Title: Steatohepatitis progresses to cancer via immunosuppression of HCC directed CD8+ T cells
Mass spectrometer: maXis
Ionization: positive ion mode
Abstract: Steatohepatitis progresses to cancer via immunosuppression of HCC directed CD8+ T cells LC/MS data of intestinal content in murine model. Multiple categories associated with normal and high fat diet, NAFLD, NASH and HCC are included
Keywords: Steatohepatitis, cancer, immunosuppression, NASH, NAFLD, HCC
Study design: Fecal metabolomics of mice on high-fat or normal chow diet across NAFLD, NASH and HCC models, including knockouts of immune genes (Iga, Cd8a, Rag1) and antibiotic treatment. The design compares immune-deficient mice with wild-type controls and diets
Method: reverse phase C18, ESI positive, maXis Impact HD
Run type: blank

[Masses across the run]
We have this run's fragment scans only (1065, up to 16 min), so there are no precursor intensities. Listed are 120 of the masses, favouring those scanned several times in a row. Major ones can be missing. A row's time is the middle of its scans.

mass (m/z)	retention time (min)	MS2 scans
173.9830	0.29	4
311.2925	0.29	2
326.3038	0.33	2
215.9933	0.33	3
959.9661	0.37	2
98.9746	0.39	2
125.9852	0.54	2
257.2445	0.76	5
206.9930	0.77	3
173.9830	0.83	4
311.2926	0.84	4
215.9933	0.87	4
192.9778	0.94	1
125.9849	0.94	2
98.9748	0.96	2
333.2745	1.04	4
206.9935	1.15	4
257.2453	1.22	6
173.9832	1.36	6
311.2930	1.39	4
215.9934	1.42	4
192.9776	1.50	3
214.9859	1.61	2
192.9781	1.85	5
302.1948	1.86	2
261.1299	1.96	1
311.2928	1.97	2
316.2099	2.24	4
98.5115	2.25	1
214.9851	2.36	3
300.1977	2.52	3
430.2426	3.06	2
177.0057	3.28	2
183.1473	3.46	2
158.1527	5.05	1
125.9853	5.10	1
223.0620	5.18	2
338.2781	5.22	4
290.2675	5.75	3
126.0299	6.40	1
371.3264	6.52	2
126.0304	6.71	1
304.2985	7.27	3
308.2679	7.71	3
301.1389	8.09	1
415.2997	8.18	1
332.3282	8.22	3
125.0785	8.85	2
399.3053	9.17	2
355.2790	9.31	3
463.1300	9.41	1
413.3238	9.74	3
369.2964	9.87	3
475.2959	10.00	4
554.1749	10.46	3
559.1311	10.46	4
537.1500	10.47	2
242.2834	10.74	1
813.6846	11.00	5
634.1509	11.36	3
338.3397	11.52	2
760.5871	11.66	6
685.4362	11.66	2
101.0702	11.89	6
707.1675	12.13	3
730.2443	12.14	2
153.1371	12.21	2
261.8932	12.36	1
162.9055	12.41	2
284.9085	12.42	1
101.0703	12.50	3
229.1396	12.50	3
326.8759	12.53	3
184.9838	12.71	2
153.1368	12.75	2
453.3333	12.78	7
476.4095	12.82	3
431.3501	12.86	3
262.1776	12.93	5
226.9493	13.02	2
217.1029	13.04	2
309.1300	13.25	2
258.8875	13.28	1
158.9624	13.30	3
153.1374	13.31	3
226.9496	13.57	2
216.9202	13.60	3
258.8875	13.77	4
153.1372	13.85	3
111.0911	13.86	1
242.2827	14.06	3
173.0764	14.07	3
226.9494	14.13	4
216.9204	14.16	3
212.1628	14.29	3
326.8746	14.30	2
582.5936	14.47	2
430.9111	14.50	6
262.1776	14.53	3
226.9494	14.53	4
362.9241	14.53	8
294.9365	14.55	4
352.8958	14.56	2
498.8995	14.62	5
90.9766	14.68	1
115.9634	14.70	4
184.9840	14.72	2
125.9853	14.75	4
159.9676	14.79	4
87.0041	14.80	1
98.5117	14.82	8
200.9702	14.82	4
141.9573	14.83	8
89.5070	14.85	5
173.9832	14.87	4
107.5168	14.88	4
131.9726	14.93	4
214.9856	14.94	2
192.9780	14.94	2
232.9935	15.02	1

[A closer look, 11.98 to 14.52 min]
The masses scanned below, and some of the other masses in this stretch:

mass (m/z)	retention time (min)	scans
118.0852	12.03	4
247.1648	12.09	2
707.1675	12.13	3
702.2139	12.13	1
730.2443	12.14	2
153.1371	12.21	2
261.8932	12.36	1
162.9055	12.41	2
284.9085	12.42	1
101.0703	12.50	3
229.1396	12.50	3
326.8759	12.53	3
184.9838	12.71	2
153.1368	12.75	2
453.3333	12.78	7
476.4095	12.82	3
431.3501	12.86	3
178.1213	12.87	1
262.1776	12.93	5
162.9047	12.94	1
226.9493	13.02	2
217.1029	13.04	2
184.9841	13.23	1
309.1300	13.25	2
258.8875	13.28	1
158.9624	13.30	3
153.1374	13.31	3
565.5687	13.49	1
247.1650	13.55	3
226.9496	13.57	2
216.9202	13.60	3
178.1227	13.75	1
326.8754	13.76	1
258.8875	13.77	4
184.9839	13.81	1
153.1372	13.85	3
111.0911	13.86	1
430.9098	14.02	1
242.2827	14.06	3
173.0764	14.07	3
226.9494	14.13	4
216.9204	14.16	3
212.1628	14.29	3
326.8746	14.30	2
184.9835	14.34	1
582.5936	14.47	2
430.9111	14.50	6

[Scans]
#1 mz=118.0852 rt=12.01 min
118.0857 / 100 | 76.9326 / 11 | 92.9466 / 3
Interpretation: Tentative composition C5H12NO2+. This scan alone may not settle the call.

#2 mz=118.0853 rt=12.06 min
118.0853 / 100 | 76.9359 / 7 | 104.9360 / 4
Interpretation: Tentative composition C5H12NO2+. This scan alone may not settle the call.

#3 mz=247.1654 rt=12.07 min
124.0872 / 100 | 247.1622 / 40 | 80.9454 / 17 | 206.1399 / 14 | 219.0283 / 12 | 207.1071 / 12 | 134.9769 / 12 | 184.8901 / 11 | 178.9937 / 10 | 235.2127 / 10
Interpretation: Tentative composition C12H19N6+. This scan alone may not settle the call. Estimated probability 0.75.
Peak formulas, by exact mass:
  124.0872: C6H10N3+
  206.1399: C10H16N5+

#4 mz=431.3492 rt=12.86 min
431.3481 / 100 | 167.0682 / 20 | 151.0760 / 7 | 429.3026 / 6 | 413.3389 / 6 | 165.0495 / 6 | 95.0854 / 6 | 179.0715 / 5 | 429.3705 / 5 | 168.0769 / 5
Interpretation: Tentative composition C28H47O3+. This scan alone may not settle the call.

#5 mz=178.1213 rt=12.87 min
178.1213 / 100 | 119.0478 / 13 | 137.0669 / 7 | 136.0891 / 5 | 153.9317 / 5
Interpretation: Ion formula C11H16NO+; adduct and structure open. This scan alone may not settle the call. Estimated probability 0.93.
Peak formulas, by exact mass:
  119.0478: C8H7O+
  178.1213: precursor

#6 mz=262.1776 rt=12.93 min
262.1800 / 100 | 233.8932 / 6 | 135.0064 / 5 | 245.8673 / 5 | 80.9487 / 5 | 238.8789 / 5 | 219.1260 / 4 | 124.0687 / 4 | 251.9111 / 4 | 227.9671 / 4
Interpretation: Tentative composition C16H24NO2+. This scan alone may not settle the call.

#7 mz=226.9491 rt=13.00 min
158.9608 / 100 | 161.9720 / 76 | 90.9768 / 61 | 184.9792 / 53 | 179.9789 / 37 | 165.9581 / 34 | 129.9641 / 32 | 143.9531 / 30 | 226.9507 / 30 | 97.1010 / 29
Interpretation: Likely salt cluster ion. This scan alone may not settle the call. Estimated probability 0.70.

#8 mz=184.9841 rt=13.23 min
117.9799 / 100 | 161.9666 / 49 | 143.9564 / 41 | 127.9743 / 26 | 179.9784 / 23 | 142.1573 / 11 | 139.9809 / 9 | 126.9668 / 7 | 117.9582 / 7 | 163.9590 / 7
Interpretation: Likely inorganic or metal-containing ion. Estimated probability 0.80.

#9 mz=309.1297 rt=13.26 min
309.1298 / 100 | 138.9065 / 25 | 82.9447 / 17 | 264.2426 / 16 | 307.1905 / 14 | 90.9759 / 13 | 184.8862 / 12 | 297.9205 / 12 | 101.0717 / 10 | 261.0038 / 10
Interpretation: Formula: undetermined. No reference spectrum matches.

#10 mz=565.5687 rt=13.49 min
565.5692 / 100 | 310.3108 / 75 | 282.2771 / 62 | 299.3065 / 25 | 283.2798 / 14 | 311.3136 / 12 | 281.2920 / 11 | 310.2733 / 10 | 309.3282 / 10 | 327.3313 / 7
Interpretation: Tentatively N-[2-(hexadecanoylamino)ethyl]octadecanamide, CCCCCCCCCCCCCCCCCC(=O)NCCNC(=O)CCCCCCCCCCCCCCC or a related isomer (C36H72N2O2, [M+H]+). This scan alone may not settle the call. Estimated probability 0.69.
Peak formulas, by exact mass:
  281.2920: C18H37N2+
  282.2771: C18H36NO+
  299.3065: C18H39N2O+
  309.3282: C20H41N2+
  310.2733: C19H36NO2+
  310.3108: C20H40NO+
  565.5692: precursor

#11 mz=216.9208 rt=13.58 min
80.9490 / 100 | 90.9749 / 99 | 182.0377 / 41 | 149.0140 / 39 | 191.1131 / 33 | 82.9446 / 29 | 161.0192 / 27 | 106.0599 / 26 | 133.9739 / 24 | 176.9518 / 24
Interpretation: Likely inorganic or metal-containing ion. This scan alone may not settle the call. Estimated probability 0.78.

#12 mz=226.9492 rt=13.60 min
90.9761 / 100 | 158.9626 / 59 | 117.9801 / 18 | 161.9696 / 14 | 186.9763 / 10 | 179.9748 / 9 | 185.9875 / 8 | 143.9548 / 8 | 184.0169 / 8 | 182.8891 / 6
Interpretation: Likely salt cluster ion. Estimated probability 0.80.

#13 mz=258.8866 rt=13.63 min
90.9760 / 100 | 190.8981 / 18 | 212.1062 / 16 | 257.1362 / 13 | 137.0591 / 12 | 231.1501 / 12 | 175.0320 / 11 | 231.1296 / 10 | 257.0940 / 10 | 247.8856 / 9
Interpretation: Likely inorganic or metal-containing ion. This scan alone may not settle the call. Estimated probability 0.58.

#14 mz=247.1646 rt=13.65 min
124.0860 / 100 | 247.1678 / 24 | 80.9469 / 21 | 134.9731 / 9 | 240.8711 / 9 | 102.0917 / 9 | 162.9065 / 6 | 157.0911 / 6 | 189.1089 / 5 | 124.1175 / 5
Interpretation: Tentative composition C12H19N6+. This scan alone may not settle the call. Estimated probability 0.86.
Peak formulas, by exact mass:
  124.0860: C6H10N3+
  247.1678: precursor

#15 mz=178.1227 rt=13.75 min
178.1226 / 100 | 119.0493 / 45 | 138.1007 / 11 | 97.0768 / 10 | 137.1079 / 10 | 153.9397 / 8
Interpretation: Ion formula C11H16NO+; adduct and structure open. Estimated probability 0.91.
Peak formulas, by exact mass:
  119.0493: C8H7O+
  178.1226: precursor

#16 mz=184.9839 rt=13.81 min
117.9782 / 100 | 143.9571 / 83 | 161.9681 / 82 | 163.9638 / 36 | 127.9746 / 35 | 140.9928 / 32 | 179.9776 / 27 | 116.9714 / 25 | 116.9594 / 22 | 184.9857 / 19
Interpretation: Likely inorganic or metal-containing ion. Estimated probability 0.80.

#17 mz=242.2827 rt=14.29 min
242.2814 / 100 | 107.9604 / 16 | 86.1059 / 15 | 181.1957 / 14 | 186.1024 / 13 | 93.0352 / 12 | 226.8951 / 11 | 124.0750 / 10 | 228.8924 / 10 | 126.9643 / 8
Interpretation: Tentative composition C16H36N+. This scan alone may not settle the call. Some main peaks are unassigned, so the spectrum may be mixed.

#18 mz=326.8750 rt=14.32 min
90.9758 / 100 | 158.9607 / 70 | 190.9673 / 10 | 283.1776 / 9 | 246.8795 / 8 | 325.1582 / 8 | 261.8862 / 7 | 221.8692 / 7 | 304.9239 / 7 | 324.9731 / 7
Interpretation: Likely inorganic or metal-containing ion. This scan alone may not settle the call. Estimated probability 0.68.

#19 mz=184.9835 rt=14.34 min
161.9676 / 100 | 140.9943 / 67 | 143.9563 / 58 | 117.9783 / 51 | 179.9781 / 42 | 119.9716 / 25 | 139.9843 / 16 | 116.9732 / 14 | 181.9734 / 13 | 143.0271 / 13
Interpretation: Likely inorganic or metal-containing ion. Estimated probability 0.80.

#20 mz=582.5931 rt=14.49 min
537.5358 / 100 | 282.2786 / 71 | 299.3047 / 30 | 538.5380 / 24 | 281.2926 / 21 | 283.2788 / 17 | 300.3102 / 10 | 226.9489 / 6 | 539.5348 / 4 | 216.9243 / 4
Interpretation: Likely N-[2-(hexadecanoylamino)ethyl]octadecanamide, CCCCCCCCCCCCCCCCCC(=O)NCCNC(=O)CCCCCCCCCCCCCCC or a close isomer (C36H72N2O2, [M+NH4]+). Estimated probability 0.72.
Peak formulas, by exact mass:
  281.2926: C18H37N2+
  282.2786: C18H36NO+
  299.3047: C18H39N2O+
  537.5358: C34H69N2O2+

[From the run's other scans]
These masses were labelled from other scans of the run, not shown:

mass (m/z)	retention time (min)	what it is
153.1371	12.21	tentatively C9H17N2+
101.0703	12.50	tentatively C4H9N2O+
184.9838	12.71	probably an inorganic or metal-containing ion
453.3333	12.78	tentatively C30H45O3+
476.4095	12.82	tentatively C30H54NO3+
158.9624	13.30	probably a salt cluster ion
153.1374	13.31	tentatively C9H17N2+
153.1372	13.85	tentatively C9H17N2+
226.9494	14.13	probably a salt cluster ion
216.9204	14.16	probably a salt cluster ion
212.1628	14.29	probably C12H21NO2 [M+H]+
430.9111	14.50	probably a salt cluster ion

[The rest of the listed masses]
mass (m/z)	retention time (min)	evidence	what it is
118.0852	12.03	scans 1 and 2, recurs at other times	tentatively C5H12NO2+ (perhaps background, or a peak's tail)
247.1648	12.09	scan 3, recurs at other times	tentatively C12H19N6+ (perhaps background, or a peak's tail)
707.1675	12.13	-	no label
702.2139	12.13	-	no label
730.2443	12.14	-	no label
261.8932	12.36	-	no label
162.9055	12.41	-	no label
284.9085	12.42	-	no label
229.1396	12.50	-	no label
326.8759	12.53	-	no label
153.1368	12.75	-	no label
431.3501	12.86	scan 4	tentatively C28H47O3+
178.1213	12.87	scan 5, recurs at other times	probably C11H16NO+ (perhaps background, or a peak's tail)
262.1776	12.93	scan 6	tentatively C16H24NO2+
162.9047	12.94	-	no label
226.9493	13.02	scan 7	probably a salt cluster ion
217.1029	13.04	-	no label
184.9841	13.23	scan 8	probably an inorganic or metal-containing ion
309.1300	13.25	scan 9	no label
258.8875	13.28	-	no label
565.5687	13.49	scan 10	tentatively N-[2-(hexadecanoylamino)ethyl]octadecanamide or an isomer, C36H72N2O2 [M+H]+, usually a lab contaminant
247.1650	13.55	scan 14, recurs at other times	tentatively C12H19N6+ (perhaps background, or a peak's tail)
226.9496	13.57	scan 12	probably a salt cluster ion
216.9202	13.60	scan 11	probably an inorganic or metal-containing ion
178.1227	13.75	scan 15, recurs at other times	C11H16NO+ (perhaps background, or a peak's tail)
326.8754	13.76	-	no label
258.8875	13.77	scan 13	probably an inorganic or metal-containing ion
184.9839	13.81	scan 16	probably an inorganic or metal-containing ion
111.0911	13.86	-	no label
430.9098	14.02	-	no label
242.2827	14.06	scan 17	tentatively C16H36N+ (the spectrum may be mixed)
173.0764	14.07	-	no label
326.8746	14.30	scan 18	probably an inorganic or metal-containing ion
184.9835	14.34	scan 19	probably an inorganic or metal-containing ion
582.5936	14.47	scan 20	likely N-[2-(hexadecanoylamino)ethyl]octadecanamide or an isomer, C36H72N2O2 [M+NH4]+, usually a lab contaminant